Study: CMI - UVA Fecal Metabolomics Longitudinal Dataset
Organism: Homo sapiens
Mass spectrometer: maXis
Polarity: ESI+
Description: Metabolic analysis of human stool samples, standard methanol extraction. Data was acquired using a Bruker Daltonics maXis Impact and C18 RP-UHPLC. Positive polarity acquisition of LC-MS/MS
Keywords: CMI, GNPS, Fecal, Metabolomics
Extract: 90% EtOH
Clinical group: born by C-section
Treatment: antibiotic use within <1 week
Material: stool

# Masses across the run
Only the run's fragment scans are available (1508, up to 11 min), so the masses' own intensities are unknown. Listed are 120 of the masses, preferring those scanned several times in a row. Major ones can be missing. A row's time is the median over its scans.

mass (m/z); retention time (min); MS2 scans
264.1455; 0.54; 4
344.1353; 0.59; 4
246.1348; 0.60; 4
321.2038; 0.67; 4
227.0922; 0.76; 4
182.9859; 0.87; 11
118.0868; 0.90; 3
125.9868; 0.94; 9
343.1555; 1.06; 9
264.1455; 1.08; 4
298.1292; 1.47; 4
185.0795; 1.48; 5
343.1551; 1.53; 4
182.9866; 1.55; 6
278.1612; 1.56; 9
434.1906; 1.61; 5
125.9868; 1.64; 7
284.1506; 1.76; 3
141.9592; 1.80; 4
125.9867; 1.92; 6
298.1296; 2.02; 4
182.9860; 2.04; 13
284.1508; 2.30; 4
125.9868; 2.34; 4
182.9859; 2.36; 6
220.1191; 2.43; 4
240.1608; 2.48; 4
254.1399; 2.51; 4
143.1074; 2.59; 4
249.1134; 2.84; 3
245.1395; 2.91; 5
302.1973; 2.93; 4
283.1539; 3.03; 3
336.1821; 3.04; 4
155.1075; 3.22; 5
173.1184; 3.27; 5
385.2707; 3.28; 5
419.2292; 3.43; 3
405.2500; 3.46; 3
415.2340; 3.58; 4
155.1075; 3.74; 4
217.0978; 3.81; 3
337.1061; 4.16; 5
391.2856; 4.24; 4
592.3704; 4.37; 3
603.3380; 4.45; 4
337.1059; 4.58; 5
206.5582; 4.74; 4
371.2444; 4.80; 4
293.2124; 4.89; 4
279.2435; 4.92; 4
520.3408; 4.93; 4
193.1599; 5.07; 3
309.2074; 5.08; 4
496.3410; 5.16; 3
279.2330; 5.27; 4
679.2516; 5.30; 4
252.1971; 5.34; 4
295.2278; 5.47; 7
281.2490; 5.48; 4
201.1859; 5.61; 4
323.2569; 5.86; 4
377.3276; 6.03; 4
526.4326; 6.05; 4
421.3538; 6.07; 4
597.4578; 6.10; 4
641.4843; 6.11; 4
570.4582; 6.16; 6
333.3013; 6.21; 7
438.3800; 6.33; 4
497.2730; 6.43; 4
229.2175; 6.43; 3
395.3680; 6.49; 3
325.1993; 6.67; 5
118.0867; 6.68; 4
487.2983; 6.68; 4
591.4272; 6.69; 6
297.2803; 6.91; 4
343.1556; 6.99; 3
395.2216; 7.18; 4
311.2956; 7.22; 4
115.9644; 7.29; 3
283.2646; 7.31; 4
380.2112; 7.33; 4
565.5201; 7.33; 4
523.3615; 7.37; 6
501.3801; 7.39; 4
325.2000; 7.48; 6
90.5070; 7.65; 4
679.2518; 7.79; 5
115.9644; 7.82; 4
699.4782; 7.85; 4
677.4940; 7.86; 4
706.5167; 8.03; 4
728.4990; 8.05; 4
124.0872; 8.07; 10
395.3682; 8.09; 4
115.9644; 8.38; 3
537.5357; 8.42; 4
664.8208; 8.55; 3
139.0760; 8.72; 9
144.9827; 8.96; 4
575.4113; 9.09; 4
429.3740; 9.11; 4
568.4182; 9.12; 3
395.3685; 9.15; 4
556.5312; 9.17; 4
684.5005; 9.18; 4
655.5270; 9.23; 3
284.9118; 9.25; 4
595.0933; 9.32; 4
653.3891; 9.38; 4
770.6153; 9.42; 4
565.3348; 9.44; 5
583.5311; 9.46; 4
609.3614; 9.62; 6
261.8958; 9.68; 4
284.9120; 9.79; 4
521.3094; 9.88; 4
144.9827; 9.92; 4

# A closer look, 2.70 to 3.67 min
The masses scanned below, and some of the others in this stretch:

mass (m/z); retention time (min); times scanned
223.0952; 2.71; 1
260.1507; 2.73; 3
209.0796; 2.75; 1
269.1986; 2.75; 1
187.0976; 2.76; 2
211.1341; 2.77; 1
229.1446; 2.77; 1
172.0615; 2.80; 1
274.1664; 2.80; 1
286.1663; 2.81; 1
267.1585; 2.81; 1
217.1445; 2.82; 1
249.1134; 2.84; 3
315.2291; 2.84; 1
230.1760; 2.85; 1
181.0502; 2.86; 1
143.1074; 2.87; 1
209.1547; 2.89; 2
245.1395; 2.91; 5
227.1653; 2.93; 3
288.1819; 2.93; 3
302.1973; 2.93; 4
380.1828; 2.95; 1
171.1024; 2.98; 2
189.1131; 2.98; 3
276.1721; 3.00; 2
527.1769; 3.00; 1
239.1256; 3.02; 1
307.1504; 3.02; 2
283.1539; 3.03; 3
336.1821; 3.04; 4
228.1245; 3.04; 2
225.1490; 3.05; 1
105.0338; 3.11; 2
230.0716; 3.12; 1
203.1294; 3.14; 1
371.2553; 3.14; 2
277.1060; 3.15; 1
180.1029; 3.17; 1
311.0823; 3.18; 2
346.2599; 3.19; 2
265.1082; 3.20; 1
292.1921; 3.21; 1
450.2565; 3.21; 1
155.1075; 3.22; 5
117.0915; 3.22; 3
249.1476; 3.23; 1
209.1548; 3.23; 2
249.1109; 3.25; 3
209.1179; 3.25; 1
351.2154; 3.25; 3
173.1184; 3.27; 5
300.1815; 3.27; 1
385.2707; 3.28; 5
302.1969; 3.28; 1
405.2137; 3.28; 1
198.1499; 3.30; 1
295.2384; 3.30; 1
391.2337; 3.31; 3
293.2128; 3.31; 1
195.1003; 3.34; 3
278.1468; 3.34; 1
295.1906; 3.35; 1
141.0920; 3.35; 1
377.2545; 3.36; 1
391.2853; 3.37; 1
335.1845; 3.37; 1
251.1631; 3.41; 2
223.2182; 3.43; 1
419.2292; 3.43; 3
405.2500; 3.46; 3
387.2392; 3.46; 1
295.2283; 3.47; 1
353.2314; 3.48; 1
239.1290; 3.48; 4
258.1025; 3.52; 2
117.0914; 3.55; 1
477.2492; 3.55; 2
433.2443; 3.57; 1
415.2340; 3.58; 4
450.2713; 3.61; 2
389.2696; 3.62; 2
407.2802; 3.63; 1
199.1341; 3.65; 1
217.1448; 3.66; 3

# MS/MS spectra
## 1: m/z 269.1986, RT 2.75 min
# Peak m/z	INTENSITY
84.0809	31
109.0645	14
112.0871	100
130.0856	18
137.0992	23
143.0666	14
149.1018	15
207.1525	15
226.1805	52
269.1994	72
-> Fragments with one fitting formula: 112.0871 C5H10N3+, 84.0809 C5H10N+. Often a marker: 84.0809 (lysine or pipecolate immonium); isomers are possible. Formula: undetermined. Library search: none.

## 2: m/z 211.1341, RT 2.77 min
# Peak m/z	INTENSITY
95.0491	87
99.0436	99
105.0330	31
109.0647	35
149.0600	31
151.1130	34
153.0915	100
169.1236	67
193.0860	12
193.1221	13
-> C12H19O3+; most likely C12H18O3 as [M+H]+. No structure assigned.
Assigned peaks:
193.1221 C12H17O2+ loss of H2O
169.1236 C10H17O2+ loss of C2H2O
153.0915 C9H13O2+ loss of C3H6O
151.1130 C10H15O+ loss of C2H4O2
149.0600 C9H9O2+
109.0647 C7H9O+
105.0330 C7H5O+
99.0436 C5H7O2+
95.0491 C6H7O+

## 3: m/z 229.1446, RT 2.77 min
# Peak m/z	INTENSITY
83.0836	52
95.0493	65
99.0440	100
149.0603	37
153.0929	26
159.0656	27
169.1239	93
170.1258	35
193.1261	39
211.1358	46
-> Mass differences fit H2O to 211.1358, C2H4O2 to 169.1239. Fragments with one fitting formula: 169.1239 C10H17O2+. Formula: undetermined. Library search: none.

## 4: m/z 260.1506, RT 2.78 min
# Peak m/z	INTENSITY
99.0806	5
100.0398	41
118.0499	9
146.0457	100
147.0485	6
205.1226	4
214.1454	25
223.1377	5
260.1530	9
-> C12H22NO5+; most likely C12H21NO5 as [M+H]+. No structure assigned. Class: Carboxylic acids and derivatives.
Chance of each structure for C12H21NO5 [M+H]+:
0.20 CCCCCC(=O)CC(NC(C)C(=O)O)C(=O)O (in silico)
0.80 not listed
Assigned peaks:
260.1530 precursor
214.1454 C11H20NO3+ loss of CH2O2
146.0457 C5H8NO4+
118.0499 C4H8NO3+
100.0398 C4H6NO2+
99.0806 C6H11O+

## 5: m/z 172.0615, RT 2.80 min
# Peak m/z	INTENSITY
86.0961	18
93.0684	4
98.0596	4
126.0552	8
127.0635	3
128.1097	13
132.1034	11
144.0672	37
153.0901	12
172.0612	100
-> Best ion formula, uncertain: C7H10NO4+. This scan alone may not settle the call.

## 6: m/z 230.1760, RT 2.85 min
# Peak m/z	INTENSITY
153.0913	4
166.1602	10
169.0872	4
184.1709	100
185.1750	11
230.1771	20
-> C12H24NO3+; most likely C12H23NO3 as [M+H]+. No structure assigned.
Assigned peaks:
230.1771 precursor
184.1709 C11H22NO+ loss of CH2O2
166.1602 C11H20N+ loss of CH2O2 + H2O
153.0913 C9H13O2+

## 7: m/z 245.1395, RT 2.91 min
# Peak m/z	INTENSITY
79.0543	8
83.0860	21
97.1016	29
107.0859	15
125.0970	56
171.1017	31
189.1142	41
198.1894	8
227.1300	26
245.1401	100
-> Composition C12H21O5+; not identified further.
Assigned peaks:
245.1401 precursor
227.1300 C12H19O4+ loss of H2O
171.1017 C9H15O3+ loss of C3H6O2
125.0970 C8H13O+
107.0859 C8H11+
97.1016 C7H13+
83.0860 C6H11+
79.0543 C6H7+

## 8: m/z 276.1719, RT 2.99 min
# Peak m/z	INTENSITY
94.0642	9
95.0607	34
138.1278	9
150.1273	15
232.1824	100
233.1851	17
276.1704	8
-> Composition C15H22N3O2+; not identified further.
Chance of each structure for C15H21N3O2 [M+H]+:
0.12 CCCCCc1cccn1C(Cc1cnc[nH]1)C(=O)O (in silico)
0.88 not listed
Assigned peaks:
276.1704 precursor
232.1824 C14H22N3+ loss of CO2
150.1273 C10H16N+
138.1278 C9H16N+
95.0607 C5H7N2+

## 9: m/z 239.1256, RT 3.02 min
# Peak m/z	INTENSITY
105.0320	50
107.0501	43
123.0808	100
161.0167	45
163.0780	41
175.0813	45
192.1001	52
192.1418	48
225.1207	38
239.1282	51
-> Formula: undetermined. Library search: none.

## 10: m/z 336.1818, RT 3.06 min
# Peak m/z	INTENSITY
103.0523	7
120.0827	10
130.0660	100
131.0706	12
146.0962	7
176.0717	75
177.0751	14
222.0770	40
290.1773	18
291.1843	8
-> C18H26NO5+; most likely C18H25NO5 as [M+H]+. No structure assigned. Class: Carboxylic acids and derivatives.
Chance of each structure for C18H25NO5 [M+H]+:
0.17 CCCCCC(=O)CC(NC(Cc1ccccc1)C(=O)O)C(=O)O (in silico)
0.83 not listed
Assigned peaks:
290.1773 C17H24NO3+ loss of CH2O2
222.0770 C11H12NO4+
176.0717 C10H10NO2+
146.0962 C10H12N+
130.0660 C9H8N+

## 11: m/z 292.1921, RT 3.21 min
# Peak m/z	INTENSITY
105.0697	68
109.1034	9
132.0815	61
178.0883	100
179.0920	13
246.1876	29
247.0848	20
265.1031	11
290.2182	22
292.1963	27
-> C17H26NO3+; most likely C17H25NO3 as [M+H]+. No structure assigned.

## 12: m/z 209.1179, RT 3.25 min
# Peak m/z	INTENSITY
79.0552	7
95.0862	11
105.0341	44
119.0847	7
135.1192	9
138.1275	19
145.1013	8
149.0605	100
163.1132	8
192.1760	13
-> C12H17O3+; most likely C12H16O3 as [M+H]+. No structure assigned.
Assigned peaks:
163.1132 C11H15O+ loss of CH2O2
149.0605 C9H9O2+ loss of C3H8O
145.1013 C11H13+ loss of CH2O2 + H2O
105.0341 C7H5O+
95.0862 C7H11+
79.0552 C6H7+

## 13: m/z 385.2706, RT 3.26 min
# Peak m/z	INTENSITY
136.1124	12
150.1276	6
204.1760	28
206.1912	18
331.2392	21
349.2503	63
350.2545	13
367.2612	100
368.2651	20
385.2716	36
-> C20H37N2O5+; most likely C20H36N2O5 as [M+H]+. No structure assigned.
Assigned peaks:
385.2716 precursor
367.2612 C20H35N2O4+ loss of H2O
349.2503 C20H33N2O3+ loss of 2 H2O
331.2392 C20H31N2O2+ loss of 3 H2O
206.1912 C14H24N+
204.1760 C14H22N+
150.1276 C10H16N+
136.1124 C9H14N+

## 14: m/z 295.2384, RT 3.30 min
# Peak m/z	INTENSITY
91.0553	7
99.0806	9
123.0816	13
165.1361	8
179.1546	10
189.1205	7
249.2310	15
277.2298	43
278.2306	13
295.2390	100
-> C17H31N2O2+; most likely C17H30N2O2 as [M+H]+. No structure assigned.
Assigned peaks:
295.2390 precursor
277.2298 C17H29N2O+ loss of H2O
179.1546 C11H19N2+
123.0816 C8H11O+
99.0806 C6H11O+
91.0553 C7H7+

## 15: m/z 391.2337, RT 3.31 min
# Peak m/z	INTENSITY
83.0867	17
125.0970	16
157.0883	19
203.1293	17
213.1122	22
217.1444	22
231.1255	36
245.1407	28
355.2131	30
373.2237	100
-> Best ion formula, uncertain: C19H35O8+.
Assigned peaks:
373.2237 C19H33O7+ loss of H2O
355.2131 C19H31O6+ loss of 2 H2O
245.1407 C12H21O5+
217.1444 C11H21O4+
213.1122 C11H17O4+
203.1293 C10H19O4+
125.0970 C8H13O+
83.0867 C6H11+

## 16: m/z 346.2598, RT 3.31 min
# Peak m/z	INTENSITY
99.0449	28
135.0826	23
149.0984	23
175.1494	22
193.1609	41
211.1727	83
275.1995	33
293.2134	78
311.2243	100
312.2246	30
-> Best ion formula, uncertain: C18H36NO5+.

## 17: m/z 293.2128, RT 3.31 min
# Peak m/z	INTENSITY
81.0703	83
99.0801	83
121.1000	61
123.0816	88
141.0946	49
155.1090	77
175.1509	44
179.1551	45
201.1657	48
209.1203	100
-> Best ion formula, uncertain: C18H29O3+. This scan alone may not settle the call. Some main peaks are unassigned, so the spectrum may be mixed.

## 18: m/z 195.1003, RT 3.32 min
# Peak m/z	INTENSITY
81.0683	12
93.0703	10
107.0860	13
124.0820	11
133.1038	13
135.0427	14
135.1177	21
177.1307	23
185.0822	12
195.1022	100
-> Fragments with one fitting formula: 107.0860 C8H11+, 93.0703 C7H9+. Formula: undetermined. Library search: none.

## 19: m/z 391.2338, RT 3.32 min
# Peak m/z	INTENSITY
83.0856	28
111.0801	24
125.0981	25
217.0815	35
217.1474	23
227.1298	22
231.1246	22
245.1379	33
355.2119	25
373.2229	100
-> Best ion formula, uncertain: C19H35O8+.
Assigned peaks:
373.2229 C19H33O7+ loss of H2O
355.2119 C19H31O6+ loss of 2 H2O
245.1379 C12H21O5+
231.1246 C11H19O5+
227.1298 C12H19O4+
111.0801 C7H11O+
83.0856 C6H11+

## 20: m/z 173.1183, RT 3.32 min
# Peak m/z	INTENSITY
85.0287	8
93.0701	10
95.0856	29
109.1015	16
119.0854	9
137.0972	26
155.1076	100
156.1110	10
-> C9H17O3+; most likely C9H16O3 as [M+H]+. No structure assigned.
Chance of each structure for C9H16O3 [M+H]+:
0.20 4-oxononanoic acid, CCCCCC(=O)CCC(=O)O
0.06 6-(2-hydroxybutyl)oxan-2-one, CCC(O)CC1CCCC(=O)O1
0.74 not listed
Assigned peaks:
155.1076 C9H15O2+ loss of H2O
137.0972 C9H13O+ loss of 2 H2O
119.0854 C9H11+ loss of 3 H2O
109.1015 C8H13+ loss of CH2O2 + H2O
95.0856 C7H11+ loss of C2H6O3
93.0701 C7H9+
85.0287 C4H5O2+ loss of C5H12O

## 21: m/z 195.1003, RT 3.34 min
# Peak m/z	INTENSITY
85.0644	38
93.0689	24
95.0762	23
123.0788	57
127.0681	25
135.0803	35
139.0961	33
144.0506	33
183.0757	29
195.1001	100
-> Comes out with scan 20, and the two masses fit one molecule, C9H16O3, as [M+H]+ there and [M+Na]+ here. That would make the ion C9H16NaO3+.

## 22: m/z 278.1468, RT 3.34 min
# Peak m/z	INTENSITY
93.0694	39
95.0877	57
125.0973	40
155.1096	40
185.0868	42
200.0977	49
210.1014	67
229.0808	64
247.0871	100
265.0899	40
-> Fragments with one fitting formula: 125.0973 C8H13O+. Formula: undetermined. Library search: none.

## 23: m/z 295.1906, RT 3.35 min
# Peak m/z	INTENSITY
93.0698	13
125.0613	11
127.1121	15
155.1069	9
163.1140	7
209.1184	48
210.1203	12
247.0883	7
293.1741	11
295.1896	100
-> Composition C17H27O4+; not identified further.
Assigned peaks:
295.1896 precursor
209.1184 C12H17O3+ loss of C5H10O
155.1069 C9H15O2+
127.1121 C8H15O+
125.0613 C7H9O2+
93.0698 C7H9+

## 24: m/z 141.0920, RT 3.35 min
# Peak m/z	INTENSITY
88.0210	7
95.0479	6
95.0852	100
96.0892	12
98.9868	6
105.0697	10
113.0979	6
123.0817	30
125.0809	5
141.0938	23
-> Best ion formula, uncertain: C8H13O2+. This scan alone may not settle the call.
Assigned peaks:
123.0817 C8H11O+ loss of H2O
105.0697 C8H9+ loss of 2 H2O
95.0852 C7H11+ loss of CH2O2

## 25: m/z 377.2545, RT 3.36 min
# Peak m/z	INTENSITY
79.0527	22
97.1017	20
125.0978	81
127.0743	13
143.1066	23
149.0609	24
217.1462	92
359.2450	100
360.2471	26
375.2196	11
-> Mass differences fit H2O to 359.2450. Fragments with one fitting formula: 97.1017 C7H13+. Formula: undetermined. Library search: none.

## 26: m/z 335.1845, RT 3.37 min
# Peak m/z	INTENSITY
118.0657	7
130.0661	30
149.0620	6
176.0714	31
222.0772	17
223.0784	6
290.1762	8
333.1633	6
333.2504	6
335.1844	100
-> Fragments with one fitting formula: 130.0661 C9H8N+, 118.0657 C8H8N+. Often a marker: 130.0661 (indole methylene); isomers are possible. Formula: undetermined. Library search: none.

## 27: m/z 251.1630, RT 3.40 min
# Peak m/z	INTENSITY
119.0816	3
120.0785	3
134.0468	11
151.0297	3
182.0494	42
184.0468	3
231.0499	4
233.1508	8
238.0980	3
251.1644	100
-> Formula: undetermined. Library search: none.

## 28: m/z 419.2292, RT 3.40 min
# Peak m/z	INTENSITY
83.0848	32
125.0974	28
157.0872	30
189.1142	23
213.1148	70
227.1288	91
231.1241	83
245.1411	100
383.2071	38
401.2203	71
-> Composition C20H35O9+; not identified further.
Assigned peaks:
401.2203 C20H33O8+ loss of H2O
383.2071 C20H31O7+ loss of 2 H2O
231.1241 C11H19O5+
227.1288 C12H19O4+
189.1142 C9H17O4+
157.0872 C8H13O3+
125.0974 C8H13O+

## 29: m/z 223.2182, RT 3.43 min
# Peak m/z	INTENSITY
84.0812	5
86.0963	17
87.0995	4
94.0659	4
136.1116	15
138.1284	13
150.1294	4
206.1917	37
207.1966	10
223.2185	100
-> C14H27N2+; most likely C14H26N2 as [M+H]+. No structure assigned.
Assigned peaks:
223.2185 precursor
206.1917 C14H24N+ loss of NH3
150.1294 C10H16N+ loss of C4H11N
138.1284 C9H16N+ loss of C5H11N
136.1116 C9H14N+ loss of C5H13N
94.0659 C6H8N+
86.0963 C5H12N+
84.0812 C5H10N+

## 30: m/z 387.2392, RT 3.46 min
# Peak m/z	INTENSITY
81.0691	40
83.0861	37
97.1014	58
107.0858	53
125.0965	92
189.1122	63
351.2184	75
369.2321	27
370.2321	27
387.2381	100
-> Best ion formula, uncertain: C20H35O7+. This scan alone may not settle the call.

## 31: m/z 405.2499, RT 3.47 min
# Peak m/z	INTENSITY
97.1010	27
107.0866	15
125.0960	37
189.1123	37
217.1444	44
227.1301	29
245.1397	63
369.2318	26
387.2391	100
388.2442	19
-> Best ion formula, uncertain: C20H37O8+.
Assigned peaks:
387.2391 C20H35O7+ loss of H2O
245.1397 C12H21O5+
227.1301 C12H19O4+
217.1444 C11H21O4+
189.1123 C9H17O4+
125.0960 C8H13O+
107.0866 C8H11+
97.1010 C7H13+

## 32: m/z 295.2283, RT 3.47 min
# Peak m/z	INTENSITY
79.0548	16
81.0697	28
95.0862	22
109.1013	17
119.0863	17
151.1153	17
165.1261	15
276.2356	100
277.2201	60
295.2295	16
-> Composition C18H31O3+; not identified further.

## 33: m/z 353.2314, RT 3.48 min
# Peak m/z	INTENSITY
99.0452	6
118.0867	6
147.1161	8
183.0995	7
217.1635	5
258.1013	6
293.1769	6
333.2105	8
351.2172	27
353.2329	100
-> Best ion formula, uncertain: C20H33O5+.

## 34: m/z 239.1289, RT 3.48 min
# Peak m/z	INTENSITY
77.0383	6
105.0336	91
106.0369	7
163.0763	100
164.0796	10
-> C13H19O4+; most likely C13H18O4 as [M+H]+. No structure assigned.
Assigned peaks:
163.0763 C10H11O2+ loss of C3H8O2
105.0336 C7H5O+
77.0383 C6H5+

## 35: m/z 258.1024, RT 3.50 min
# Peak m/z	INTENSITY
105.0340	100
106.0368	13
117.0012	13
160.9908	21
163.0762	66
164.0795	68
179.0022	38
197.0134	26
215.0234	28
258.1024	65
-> Probably not a sample metabolite as such: calcium adduct ion, CaC10H20NO4+.

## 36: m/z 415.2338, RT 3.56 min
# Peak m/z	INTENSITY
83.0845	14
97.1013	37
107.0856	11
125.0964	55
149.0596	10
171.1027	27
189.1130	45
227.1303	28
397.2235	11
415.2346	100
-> Composition C21H35O8+; not identified further.
Assigned peaks:
415.2346 precursor
397.2235 C21H33O7+ loss of H2O
189.1130 C9H17O4+
171.1027 C9H15O3+
149.0596 C9H9O2+
125.0964 C8H13O+
107.0856 C8H11+
97.1013 C7H13+

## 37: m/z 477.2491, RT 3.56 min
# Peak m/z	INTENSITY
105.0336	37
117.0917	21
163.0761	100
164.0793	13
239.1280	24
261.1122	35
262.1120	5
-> Composition C26H37O8+; not identified further. Class: Benzene and substituted derivatives.
Assigned peaks:
261.1122 C15H17O4+
239.1280 C13H19O4+
163.0761 C10H11O2+
117.0917 C6H13O2+
105.0336 C7H5O+

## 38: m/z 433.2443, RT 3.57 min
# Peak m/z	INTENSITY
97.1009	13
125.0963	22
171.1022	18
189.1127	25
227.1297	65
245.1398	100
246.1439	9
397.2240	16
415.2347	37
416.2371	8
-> Best ion formula, uncertain: C21H37O9+.
Assigned peaks:
415.2347 C21H35O8+ loss of H2O
397.2240 C21H33O7+ loss of 2 H2O
245.1398 C12H21O5+
227.1297 C12H19O4+
189.1127 C9H17O4+
171.1022 C9H15O3+
125.0963 C8H13O+
97.1009 C7H13+

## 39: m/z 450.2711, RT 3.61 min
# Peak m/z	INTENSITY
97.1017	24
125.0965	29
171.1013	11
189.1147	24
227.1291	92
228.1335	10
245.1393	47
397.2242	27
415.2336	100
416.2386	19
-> Composition C21H40NO9+; not identified further. Class: Glycerolipids.
Assigned peaks:
415.2336 C21H35O8+ loss of H2O + NH3
397.2242 C21H33O7+ loss of 2 H2O + NH3
245.1393 C12H21O5+
227.1291 C12H19O4+
189.1147 C12H15NO+•
171.1013 C9H15O3+
125.0965 C8H13O+
97.1017 C7H13+

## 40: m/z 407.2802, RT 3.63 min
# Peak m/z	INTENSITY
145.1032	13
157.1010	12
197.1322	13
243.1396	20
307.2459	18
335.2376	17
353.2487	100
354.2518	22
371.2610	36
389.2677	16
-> Tentative: 3-alpha-7-beta-12-keto (C24H38O5, [M+H]+), CC(CCC(=O)O)C1CCC2C3C(O)CC4CC(O)CCC4(C)C3CC(=O)C12C, or a close isomer.
Assigned peaks:
389.2677 C24H37O4+ loss of H2O
371.2610 C24H35O3+ loss of 2 H2O
353.2487 C24H33O2+ loss of 3 H2O
335.2376 C24H31O+
197.1322 C15H17+
157.1010 C12H13+

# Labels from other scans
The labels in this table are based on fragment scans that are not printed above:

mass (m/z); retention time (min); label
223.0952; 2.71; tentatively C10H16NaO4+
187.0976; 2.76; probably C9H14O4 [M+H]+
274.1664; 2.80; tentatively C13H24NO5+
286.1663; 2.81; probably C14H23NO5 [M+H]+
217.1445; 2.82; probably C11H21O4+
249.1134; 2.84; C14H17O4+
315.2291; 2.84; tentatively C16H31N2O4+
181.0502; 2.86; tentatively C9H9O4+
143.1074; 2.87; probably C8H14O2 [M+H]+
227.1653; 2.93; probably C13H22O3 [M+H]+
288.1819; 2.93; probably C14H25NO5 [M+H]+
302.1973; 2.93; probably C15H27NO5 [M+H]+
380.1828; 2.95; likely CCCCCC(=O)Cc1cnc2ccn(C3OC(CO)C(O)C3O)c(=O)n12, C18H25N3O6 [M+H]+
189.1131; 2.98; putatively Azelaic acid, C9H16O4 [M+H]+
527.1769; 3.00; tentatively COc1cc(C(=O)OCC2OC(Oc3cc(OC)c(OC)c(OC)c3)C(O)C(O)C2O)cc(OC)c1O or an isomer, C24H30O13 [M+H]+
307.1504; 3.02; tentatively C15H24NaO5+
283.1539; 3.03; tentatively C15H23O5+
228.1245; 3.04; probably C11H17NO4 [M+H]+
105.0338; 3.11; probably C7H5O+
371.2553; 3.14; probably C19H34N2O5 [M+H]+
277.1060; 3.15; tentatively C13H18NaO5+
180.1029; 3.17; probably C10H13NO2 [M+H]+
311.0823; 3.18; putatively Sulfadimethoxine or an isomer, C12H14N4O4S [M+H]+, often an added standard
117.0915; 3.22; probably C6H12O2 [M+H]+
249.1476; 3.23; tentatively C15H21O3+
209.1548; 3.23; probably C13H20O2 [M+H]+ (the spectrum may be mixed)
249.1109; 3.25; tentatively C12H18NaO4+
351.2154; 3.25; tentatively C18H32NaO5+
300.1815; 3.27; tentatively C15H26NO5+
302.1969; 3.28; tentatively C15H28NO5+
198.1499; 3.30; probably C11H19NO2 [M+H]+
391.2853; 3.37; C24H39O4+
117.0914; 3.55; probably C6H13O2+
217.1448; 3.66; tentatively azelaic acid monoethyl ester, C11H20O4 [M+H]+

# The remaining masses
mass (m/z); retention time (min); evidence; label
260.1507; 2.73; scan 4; probably C12H21NO5 [M+H]+
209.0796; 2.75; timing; probably [M+Na]+ of the molecule that gives 187.0976 (C9H14O4)
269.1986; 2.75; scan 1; unlabelled
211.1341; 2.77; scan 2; probably C12H18O3 [M+H]+
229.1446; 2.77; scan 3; unlabelled
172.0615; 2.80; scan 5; tentatively C7H10NO4+
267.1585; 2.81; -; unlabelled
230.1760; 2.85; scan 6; probably C12H23NO3 [M+H]+
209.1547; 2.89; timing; probably [M+H-H2O]+ of the molecule that gives 227.1653 (C13H22O3)
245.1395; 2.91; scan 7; C12H21O5+
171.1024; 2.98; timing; probably [M+H-H2O]+ of the molecule that gives 189.1131 (putatively Azelaic acid)
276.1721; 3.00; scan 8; C15H22N3O2+
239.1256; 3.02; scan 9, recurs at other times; unlabelled (perhaps background, or a peak's tail)
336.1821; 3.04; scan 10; probably C18H25NO5 [M+H]+
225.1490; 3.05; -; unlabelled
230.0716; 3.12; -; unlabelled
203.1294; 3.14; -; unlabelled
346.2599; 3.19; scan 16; tentatively C18H36NO5+
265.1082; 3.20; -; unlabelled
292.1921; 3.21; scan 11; probably C17H25NO3 [M+H]+
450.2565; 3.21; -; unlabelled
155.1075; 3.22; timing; probably [M+H-H2O]+ of the molecule that gives 173.1184 (C9H16O3)
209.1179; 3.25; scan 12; probably C12H16O3 [M+H]+
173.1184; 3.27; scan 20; probably C9H16O3 [M+H]+
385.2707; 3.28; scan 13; probably C20H36N2O5 [M+H]+
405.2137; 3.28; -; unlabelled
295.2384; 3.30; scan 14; probably C17H30N2O2 [M+H]+
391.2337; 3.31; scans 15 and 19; tentatively C19H35O8+
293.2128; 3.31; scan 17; tentatively C18H29O3+ (the spectrum may be mixed)
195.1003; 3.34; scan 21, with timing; probably [M+Na]+ of the molecule that gives 173.1184 (C9H16O3)
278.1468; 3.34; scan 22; unlabelled
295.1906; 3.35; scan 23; C17H27O4+
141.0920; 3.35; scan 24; tentatively C8H13O2+
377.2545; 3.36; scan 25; unlabelled
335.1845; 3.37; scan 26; unlabelled
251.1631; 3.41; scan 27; unlabelled
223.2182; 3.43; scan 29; probably C14H26N2 [M+H]+
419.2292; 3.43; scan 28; C20H35O9+
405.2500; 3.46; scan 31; tentatively C20H37O8+
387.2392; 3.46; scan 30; tentatively C20H35O7+
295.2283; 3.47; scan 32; probably C18H31O3+
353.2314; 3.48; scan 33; tentatively C20H33O5+
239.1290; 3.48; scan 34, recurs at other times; probably C13H18O4 [M+H]+ (perhaps background, or a peak's tail)
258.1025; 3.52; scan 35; probably a calcium adduct ion
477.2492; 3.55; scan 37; C26H37O8+
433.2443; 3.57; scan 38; tentatively C21H37O9+
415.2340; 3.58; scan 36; C21H35O8+
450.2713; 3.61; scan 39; C21H40NO9+
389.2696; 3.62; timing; probably [M+H-H2O]+ of the molecule that gives 407.2802 (tentatively 3-alpha-7-beta-12-keto or an isomer)
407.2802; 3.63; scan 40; tentatively 3-alpha-7-beta-12-keto or an isomer, C24H38O5 [M+H]+
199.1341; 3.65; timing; probably [M+H-H2O]+ of the molecule that gives 217.1448 (tentatively azelaic acid monoethyl ester)

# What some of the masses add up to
- At 2.76 min, 2 masses probably come from one molecule, C9H14O4: 187.0976 [M+H]+ and 209.0796 [M+Na]+.
- At 2.93 min, 2 masses probably come from one molecule, C13H22O3: 227.1653 [M+H]+ and 209.1547 [M+H-H2O]+.
- At 2.98 min, 2 masses probably come from one molecule, putatively Azelaic acid (C9H16O4): 189.1131 [M+H]+ and 171.1024 [M+H-H2O]+.
- At 3.27 min, 3 masses probably come from one molecule, C9H16O3: 173.1184 [M+H]+, 195.1003 [M+Na]+ and 155.1075 [M+H-H2O]+.
- At 3.63 min, 2 masses probably come from one molecule, tentatively 3-alpha-7-beta-12-keto or an isomer (C24H38O5): 407.2802 [M+H]+ and 389.2696 [M+H-H2O]+.
- At 3.66 min, 2 masses probably come from one molecule, tentatively azelaic acid monoethyl ester (C11H20O4): 217.1448 [M+H]+ and 199.1341 [M+H-H2O]+.